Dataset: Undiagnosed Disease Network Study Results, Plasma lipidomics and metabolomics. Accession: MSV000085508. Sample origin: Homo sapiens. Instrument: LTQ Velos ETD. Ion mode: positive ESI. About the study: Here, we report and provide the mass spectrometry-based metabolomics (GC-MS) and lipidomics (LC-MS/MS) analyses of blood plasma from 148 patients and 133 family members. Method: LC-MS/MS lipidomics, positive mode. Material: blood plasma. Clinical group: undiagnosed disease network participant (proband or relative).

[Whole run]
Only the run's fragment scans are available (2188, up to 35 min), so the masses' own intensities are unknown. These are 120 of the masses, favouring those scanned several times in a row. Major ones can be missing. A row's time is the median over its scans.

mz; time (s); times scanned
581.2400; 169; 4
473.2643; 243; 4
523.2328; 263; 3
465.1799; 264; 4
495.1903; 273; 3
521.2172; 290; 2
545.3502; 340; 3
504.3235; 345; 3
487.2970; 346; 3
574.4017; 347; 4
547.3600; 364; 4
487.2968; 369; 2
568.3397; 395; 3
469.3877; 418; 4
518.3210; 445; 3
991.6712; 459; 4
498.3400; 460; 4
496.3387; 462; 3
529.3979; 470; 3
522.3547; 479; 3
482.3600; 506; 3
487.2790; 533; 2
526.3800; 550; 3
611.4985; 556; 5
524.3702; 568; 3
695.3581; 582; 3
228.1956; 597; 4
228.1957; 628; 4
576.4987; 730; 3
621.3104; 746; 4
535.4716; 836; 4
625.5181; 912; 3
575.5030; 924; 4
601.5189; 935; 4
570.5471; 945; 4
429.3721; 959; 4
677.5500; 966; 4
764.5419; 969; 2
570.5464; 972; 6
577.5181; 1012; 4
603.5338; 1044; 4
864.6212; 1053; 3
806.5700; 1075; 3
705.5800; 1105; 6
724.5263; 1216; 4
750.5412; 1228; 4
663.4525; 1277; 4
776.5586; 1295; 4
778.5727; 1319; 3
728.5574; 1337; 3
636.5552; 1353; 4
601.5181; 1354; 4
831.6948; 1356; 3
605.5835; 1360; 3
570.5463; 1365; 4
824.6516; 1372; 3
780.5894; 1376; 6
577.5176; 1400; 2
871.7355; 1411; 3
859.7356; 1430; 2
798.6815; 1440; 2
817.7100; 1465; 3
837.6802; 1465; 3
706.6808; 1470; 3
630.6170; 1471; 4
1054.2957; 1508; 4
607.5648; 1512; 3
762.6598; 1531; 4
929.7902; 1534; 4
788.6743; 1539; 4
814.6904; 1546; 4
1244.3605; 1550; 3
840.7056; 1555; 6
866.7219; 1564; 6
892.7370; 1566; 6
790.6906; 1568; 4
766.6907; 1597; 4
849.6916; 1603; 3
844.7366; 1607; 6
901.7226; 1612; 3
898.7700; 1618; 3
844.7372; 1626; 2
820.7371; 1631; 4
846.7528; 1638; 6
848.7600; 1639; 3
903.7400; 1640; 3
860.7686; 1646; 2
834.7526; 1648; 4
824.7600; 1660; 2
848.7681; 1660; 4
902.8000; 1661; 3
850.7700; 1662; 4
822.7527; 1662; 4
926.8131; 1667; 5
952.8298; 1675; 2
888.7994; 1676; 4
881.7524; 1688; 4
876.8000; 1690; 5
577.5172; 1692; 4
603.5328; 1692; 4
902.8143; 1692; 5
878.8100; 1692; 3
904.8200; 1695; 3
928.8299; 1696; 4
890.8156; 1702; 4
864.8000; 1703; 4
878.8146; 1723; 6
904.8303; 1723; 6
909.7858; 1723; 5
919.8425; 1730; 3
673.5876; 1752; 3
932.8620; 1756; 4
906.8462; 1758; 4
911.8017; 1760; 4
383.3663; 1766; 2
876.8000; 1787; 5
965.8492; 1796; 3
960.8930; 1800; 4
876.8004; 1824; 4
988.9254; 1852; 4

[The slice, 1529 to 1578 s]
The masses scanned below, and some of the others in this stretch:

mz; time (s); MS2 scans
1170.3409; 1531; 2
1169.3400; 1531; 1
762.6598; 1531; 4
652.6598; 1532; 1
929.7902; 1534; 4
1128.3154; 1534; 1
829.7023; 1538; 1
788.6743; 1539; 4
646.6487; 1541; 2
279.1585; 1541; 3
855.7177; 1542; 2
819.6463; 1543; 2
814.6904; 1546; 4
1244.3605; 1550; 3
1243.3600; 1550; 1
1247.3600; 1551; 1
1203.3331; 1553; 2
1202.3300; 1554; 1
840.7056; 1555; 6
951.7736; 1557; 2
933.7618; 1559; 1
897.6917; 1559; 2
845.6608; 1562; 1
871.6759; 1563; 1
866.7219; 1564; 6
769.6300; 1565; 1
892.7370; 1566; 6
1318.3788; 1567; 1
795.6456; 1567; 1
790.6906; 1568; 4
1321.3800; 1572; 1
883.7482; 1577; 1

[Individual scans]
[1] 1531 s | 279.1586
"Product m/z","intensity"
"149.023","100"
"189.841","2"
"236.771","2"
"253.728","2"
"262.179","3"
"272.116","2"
Ion C16H23O4+, likely [M+H]+ of C16H22O4; structure open.
Peaks:
  149.023: C8H5O3+ (C8H18O lost)
Structure candidates for C16H22O4 [M+H]+, most likely first:
  Dibutyl phthalate, CCCCOC(=O)c1ccccc1C(=O)OCCCC: 29%
  Diisobutyl phthalate, CC(C)COC(=O)c1ccccc1C(=O)OCC(C)C: 7%
  Octyl hydrogen phthalate, CCCCCCCCOC(=O)c1ccccc1C(=O)O: 5%
  other: 59%

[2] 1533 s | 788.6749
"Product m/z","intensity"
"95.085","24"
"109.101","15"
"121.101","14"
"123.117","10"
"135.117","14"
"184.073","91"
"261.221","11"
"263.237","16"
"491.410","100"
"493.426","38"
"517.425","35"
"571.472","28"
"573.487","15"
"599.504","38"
Level 3: TG 46:4 | C49H86O6 | [M+NH4]+. Sum composition; the individual chains are not resolved.
Peaks:
  599.504: C39H67O4+ (C10H23NO2 lost)
  573.487: C37H65O4+
  571.472: C37H63O4+
  517.425: C33H57O4+
  493.426: C31H57O4+
  491.410: C31H55O4+
  263.237: C18H31O+
  261.221: C18H29O+
  135.117: C10H15+
  123.117: C9H15+
  121.101: C9H13+
  109.101: C8H13+
  95.085: C7H11+

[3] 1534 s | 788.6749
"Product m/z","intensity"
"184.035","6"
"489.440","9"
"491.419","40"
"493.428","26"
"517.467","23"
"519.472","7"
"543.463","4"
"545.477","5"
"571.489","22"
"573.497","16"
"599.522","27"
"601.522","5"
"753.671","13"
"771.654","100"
Tentative composition C49H90NO6+. A better scan would help confirm this.

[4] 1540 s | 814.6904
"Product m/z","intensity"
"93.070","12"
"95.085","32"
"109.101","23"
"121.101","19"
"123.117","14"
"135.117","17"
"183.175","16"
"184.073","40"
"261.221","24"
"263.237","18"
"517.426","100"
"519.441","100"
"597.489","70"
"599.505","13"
Lipid: TG 48:5 (C51H88O6, [M+NH4]+). Only the total of carbons and double bonds is known.
Peaks:
  599.505: C39H67O4+
  597.489: C39H65O4+
  519.441: C33H59O4+
  517.426: C33H57O4+
  263.237: C18H31O+
  261.221: C18H29O+
  183.175: C12H23O+
  135.117: C10H15+
  123.117: C9H15+
  121.101: C9H13+
  109.101: C8H13+
  95.085: C7H11+
  93.070: C7H9+

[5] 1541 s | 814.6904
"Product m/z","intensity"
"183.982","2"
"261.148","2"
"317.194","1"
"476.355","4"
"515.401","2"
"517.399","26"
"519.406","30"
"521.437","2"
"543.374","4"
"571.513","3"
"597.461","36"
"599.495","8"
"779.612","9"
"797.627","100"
Ion formula C51H92NO6+; adduct and structure open. A better scan would help confirm this. Some main peaks are unassigned, so the spectrum may be mixed.

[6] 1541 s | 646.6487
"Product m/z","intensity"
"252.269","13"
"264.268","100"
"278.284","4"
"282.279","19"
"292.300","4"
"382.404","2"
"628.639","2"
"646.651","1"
ceramide; Cer 18:1;O2/25:0; C43H85NO3; [M+H-H2O]+.
Peaks:
  646.651: C43H84NO2+ precursor
  292.300: C20H38N+
  282.279: C18H36NO+
  264.268: C18H34N+
  252.269: C17H34N+

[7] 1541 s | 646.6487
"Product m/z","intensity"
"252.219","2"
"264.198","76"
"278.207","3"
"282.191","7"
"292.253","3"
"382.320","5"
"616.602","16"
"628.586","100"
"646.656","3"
Ion formula C43H84NO2+; adduct and structure open. A better scan would help confirm this. Some main peaks are unassigned, so the spectrum may be mixed.

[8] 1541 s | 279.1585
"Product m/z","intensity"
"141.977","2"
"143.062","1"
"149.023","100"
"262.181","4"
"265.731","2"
Ion C16H23O4+, likely [M+H]+ of C16H22O4; structure open.
Peaks:
  149.023: C8H5O3+ (C8H18O lost)
Structure candidates for C16H22O4 [M+H]+, most likely first:
  Dibutyl phthalate, CCCCOC(=O)c1ccccc1C(=O)OCCCC: 29%
  Diisobutyl phthalate, CC(C)COC(=O)c1ccccc1C(=O)OCC(C)C: 8%
  Octyl hydrogen phthalate, CCCCCCCCOC(=O)c1ccccc1C(=O)O: 7%
  other: 56%

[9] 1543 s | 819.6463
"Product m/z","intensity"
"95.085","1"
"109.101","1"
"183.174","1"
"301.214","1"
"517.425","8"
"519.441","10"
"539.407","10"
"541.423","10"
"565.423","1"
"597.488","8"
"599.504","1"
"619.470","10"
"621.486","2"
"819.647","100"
Elutes with scan 4, and together they fit one molecule, C51H88O6, as [M+NH4]+ there and [M+Na]+ here. That would make the ion C51H88NaO6+.
Peaks:
  819.647: C51H88NaO6+ precursor
  619.470: C39H64NaO4+
  599.504: C39H67O4+
  597.488: C39H65O4+
  519.441: C33H59O4+
  517.425: C33H57O4+
  301.214: C18H30NaO2+
  183.174: C12H23O+
  109.101: C8H13+
  95.085: C7H11+

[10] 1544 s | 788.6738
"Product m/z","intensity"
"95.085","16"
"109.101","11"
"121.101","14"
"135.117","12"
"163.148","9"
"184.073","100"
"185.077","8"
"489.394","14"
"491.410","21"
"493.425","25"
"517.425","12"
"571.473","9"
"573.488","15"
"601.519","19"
[M+NH4]+ of TG 46:4, C49H86O6 (rule-based lipid annotation).
Peaks:
  601.519: C39H69O4+ (C10H21NO2 lost)
  573.488: C37H65O4+
  571.473: C37H63O4+
  517.425: C33H57O4+
  493.425: C31H57O4+
  491.410: C31H55O4+
  489.394: C31H53O4+
  163.148: C12H19+
  135.117: C10H15+
  121.101: C9H13+
  109.101: C8H13+
  95.085: C7H11+

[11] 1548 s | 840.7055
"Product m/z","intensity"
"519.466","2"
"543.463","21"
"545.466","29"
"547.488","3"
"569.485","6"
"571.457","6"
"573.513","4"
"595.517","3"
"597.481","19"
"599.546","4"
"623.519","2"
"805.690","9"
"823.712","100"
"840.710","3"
Ion formula C53H94NO6+; adduct and structure open. A better scan would help confirm this.

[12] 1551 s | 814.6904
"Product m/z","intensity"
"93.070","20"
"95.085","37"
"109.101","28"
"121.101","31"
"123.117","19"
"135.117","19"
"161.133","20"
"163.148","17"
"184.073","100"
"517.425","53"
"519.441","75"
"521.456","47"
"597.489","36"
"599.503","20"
Level 3: TG 48:5 | C51H88O6 | [M+NH4]+. Sum composition; the individual chains are not resolved.
Peaks:
  599.503: C39H67O4+
  597.489: C39H65O4+
  521.456: C33H61O4+
  519.441: C33H59O4+
  517.425: C33H57O4+
  163.148: C12H19+
  161.133: C12H17+
  135.117: C10H15+
  123.117: C9H15+
  121.101: C9H13+
  109.101: C8H13+
  95.085: C7H11+
  93.070: C7H9+

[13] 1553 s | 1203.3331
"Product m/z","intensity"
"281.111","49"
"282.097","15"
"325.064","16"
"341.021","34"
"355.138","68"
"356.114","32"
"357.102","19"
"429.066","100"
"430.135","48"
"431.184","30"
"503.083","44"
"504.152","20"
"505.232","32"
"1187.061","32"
Likely siloxane background ion. A better scan would help confirm this.

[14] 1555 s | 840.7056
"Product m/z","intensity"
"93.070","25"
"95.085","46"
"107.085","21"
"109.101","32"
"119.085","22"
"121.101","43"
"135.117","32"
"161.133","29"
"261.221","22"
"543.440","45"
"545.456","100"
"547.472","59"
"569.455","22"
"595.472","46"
triacylglycerol; TG 50:6; C53H90O6; [M+NH4]+.
Peaks:
  595.472: C39H63O4+
  569.455: C37H61O4+
  547.472: C35H63O4+
  545.456: C35H61O4+
  543.440: C35H59O4+
  261.221: C18H29O+
  161.133: C12H17+
  135.117: C10H15+
  121.101: C9H13+
  119.085: C9H11+
  109.101: C8H13+
  107.085: C8H11+
  95.085: C7H11+
  93.070: C7H9+

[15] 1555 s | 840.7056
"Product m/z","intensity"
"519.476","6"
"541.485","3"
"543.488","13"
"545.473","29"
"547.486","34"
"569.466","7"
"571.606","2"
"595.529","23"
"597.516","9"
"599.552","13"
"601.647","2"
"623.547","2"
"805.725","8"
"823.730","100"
Ion formula C53H94NO6+; adduct and structure open. A better scan would help confirm this.

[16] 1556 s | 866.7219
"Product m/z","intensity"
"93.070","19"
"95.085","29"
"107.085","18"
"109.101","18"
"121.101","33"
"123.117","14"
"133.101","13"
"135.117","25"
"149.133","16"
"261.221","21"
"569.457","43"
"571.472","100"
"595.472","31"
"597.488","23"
[M+NH4]+ of TG 52:7, C55H92O6 (rule-based lipid annotation). Sum composition; the individual chains are not resolved.
Peaks:
  597.488: C39H65O4+
  595.472: C39H63O4+
  571.472: C37H63O4+
  569.457: C37H61O4+
  261.221: C18H29O+
  149.133: C11H17+
  135.117: C10H15+
  133.101: C10H13+
  123.117: C9H15+
  121.101: C9H13+
  109.101: C8H13+
  107.085: C8H11+
  95.085: C7H11+
  93.070: C7H9+

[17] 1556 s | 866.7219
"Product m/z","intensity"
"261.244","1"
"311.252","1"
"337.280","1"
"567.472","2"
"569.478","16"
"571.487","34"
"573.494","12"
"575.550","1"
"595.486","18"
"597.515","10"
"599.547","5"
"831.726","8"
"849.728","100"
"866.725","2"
Tentative composition C55H96NO6+.

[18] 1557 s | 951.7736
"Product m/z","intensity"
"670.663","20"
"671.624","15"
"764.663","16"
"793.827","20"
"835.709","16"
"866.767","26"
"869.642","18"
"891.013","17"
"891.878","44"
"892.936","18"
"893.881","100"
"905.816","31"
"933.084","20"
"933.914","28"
Tentative composition C59H103N2O7+. Another ion of the same compound would help confirm this.

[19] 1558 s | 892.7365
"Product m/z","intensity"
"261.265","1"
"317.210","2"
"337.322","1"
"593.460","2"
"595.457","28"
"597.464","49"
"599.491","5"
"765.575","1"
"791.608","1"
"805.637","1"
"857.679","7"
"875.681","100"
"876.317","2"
Tentative composition C57H98NO6+. Some main peaks are unassigned, so the spectrum may be mixed.

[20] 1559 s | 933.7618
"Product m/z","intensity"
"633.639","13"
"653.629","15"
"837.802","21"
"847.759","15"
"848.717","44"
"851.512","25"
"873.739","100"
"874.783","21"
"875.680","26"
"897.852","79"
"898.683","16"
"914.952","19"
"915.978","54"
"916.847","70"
Tentative composition C59H101N2O6+. Another ion of the same compound would help confirm this.

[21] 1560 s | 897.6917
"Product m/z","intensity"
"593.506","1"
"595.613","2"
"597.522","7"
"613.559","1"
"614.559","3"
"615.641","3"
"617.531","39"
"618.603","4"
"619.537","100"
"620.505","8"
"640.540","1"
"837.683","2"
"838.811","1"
Ion formula C57H94NaO6+; adduct and structure open. Another ion of the same compound would help confirm this.

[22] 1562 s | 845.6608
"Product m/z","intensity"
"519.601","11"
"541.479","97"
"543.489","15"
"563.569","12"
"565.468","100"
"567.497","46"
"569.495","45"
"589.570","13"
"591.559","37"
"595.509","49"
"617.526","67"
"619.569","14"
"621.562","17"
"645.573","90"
Ion formula C53H90NaO6+; adduct and structure open. A better scan would help confirm this.

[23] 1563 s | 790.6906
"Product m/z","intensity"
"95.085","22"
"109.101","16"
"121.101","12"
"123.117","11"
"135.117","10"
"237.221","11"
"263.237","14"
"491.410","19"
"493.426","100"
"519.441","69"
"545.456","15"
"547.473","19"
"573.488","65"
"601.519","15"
Level 3: TG 46:3 | C49H88O6 | [M+NH4]+.
Peaks:
  601.519: C39H69O4+ (C10H23NO2 lost)
  573.488: C37H65O4+
  547.473: C35H63O4+
  545.456: C35H61O4+
  519.441: C33H59O4+
  493.426: C31H57O4+
  491.410: C31H55O4+
  263.237: C18H31O+
  237.221: C16H29O+
  135.117: C10H15+
  123.117: C9H15+
  121.101: C9H13+
  109.101: C8H13+
  95.085: C7H11+

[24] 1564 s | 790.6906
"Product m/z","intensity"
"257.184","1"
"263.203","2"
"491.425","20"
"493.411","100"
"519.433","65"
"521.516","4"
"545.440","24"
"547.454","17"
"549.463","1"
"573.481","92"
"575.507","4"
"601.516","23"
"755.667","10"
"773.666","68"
Ion formula C49H92NO6+; adduct and structure open. A better scan would help confirm this.

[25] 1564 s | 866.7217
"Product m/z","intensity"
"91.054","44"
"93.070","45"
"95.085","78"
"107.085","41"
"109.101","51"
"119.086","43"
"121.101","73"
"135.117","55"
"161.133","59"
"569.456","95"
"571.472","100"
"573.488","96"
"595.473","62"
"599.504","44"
triacylglycerol; TG 52:7; C55H92O6; [M+NH4]+. Only the total of carbons and double bonds is known.
Peaks:
  599.504: C39H67O4+
  595.473: C39H63O4+
  573.488: C37H65O4+
  571.472: C37H63O4+
  569.456: C37H61O4+
  161.133: C12H17+
  135.117: C10H15+
  121.101: C9H13+
  119.086: C9H11+
  109.101: C8H13+
  107.085: C8H11+
  95.085: C7H11+
  93.070: C7H9+
  91.054: C7H7+

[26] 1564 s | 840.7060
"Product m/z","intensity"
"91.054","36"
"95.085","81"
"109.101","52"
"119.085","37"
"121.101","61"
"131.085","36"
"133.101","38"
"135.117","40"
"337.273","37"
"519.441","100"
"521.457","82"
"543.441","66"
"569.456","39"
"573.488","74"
[M+NH4]+ of TG 50:6, C53H90O6 (rule-based lipid annotation).
Peaks:
  573.488: C37H65O4+
  569.456: C37H61O4+
  543.441: C35H59O4+
  521.457: C33H61O4+
  519.441: C33H59O4+
  337.273: C21H37O3+
  135.117: C10H15+
  133.101: C10H13+
  131.085: C10H11+
  121.101: C9H13+
  119.085: C9H11+
  109.101: C8H13+
  95.085: C7H11+
  91.054: C7H7+

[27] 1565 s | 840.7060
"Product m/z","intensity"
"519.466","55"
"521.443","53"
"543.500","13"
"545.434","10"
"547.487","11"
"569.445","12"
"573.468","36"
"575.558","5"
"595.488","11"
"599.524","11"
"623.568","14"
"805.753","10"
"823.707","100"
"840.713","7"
Tentative composition C53H94NO6+. Likely class: Glycerolipids.
Peaks:
  840.713: C53H94NO6+ precursor
  823.707: C53H93NO5+•
  599.524: C36H71O6+
  569.445: C36H59NO4+•
  547.487: C39H63O+
  521.443: C32H59NO4+•
  519.466: C33H61NO3+•

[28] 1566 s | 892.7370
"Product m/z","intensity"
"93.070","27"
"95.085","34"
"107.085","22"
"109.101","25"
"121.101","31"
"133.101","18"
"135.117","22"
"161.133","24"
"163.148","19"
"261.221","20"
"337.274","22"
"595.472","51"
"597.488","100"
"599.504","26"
[M+NH4]+ of TG 54:8, C57H94O6 (rule-based lipid annotation). Sum composition; the individual chains are not resolved.
Peaks:
  599.504: C39H67O4+
  597.488: C39H65O4+
  595.472: C39H63O4+
  337.274: C21H37O3+
  261.221: C18H29O+
  163.148: C12H19+
  161.133: C12H17+
  135.117: C10H15+
  133.101: C10H13+
  121.101: C9H13+
  109.101: C8H13+
  107.085: C8H11+
  95.085: C7H11+
  93.070: C7H9+

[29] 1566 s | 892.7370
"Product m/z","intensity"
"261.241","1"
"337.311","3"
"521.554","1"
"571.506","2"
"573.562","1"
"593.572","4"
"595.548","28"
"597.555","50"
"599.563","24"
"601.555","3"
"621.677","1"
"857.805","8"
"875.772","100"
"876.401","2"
Tentative composition C57H98NO6+. Some main peaks are unassigned, so the spectrum may be mixed.

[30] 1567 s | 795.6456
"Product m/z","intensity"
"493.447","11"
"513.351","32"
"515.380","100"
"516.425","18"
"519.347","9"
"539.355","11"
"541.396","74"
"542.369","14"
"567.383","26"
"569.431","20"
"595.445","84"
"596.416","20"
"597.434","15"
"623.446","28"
Appears at about the same time as scan 23, and the two masses fit one molecule, C49H88O6, as [M+NH4]+ there and [M+Na]+ here. The ion is then C49H88NaO6+.

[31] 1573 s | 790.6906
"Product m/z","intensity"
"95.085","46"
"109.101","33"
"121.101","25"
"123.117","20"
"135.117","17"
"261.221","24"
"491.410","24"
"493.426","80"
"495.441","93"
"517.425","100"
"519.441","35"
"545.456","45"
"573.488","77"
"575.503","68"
Lipid: TG 46:3 (C49H88O6, [M+NH4]+). Only the total of carbons and double bonds is known.
Peaks:
  575.503: C37H67O4+
  573.488: C37H65O4+
  545.456: C35H61O4+
  519.441: C33H59O4+
  517.425: C33H57O4+
  495.441: C31H59O4+
  493.426: C31H57O4+
  491.410: C31H55O4+
  261.221: C18H29O+
  135.117: C10H15+
  123.117: C9H15+
  121.101: C9H13+
  109.101: C8H13+
  95.085: C7H11+

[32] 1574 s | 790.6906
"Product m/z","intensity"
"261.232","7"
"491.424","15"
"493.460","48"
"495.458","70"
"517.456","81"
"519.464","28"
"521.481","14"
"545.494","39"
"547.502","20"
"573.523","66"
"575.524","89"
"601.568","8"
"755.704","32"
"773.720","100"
Tentative composition C49H92NO6+.

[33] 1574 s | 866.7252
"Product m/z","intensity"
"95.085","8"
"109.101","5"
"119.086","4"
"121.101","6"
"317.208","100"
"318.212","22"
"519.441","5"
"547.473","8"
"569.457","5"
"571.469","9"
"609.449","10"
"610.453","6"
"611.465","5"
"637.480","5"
Tentative composition C55H96NO6+.

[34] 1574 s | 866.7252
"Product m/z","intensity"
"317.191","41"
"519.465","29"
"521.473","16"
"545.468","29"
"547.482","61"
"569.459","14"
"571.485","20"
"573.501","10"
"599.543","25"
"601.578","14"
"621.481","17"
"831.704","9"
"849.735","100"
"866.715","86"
Tentative composition C55H96NO6+. A better scan would help confirm this.
Peaks:
  866.715: C55H96NO6+ precursor
  601.578: C37H77O5+
  599.543: C43H69N+•
  573.501: C41H65O+
  521.473: C37H61O+
  519.465: C33H61NO3+•
  317.191: C23H25O+

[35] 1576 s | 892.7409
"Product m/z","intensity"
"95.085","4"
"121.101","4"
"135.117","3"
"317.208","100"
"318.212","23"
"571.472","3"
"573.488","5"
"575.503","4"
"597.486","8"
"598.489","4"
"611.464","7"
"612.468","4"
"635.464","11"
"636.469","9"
Ion formula C57H98NO6+; adduct and structure open.

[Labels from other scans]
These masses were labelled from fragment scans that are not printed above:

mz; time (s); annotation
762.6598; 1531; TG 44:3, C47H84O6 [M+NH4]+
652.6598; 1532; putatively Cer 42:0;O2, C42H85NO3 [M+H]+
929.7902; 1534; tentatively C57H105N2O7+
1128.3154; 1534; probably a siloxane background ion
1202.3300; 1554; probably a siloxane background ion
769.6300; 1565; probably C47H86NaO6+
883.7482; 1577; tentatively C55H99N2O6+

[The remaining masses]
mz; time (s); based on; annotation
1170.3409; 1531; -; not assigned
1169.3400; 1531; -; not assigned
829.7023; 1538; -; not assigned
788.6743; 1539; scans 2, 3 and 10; TG 46:4, C49H86O6 [M+NH4]+
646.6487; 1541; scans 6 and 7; Cer 18:1;O2/25:0, C43H85NO3 [M+H-H2O]+
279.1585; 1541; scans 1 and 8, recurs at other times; probably C16H22O4 [M+H]+ (perhaps background, or a peak's tail)
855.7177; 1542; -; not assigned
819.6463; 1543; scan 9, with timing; probably [M+Na]+ of the molecule that gives 814.6904 (TG 48:5)
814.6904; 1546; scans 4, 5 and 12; TG 48:5, C51H88O6 [M+NH4]+
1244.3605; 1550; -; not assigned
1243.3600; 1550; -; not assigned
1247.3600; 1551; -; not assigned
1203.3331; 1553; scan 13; probably a siloxane background ion
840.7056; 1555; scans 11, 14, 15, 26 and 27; TG 50:6, C53H90O6 [M+NH4]+
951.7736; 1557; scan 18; tentatively C59H103N2O7+
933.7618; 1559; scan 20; tentatively C59H101N2O6+
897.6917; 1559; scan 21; probably C57H94NaO6+
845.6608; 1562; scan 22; probably C53H90NaO6+
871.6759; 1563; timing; probably [M+Na]+ of the molecule that gives 866.7219 (TG 52:7)
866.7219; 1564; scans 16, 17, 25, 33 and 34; TG 52:7, C55H92O6 [M+NH4]+
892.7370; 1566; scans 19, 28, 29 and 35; TG 54:8, C57H94O6 [M+NH4]+
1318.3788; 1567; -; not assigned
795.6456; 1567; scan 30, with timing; probably [M+Na]+ of the molecule that gives 790.6906 (TG 46:3)
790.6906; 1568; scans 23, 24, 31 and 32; TG 46:3, C49H88O6 [M+NH4]+
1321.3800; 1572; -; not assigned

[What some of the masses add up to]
- At 1546 s, 2 masses probably come from one molecule, TG 48:5 (C51H88O6): 814.6904 [M+NH4]+ and 819.6463 [M+Na]+.
- At 1564 s, 2 masses probably come from one molecule, TG 52:7 (C55H92O6): 866.7219 [M+NH4]+ and 871.6759 [M+Na]+.
- At 1568 s, 2 masses probably come from one molecule, TG 46:3 (C49H88O6): 790.6906 [M+NH4]+ and 795.6456 [M+Na]+.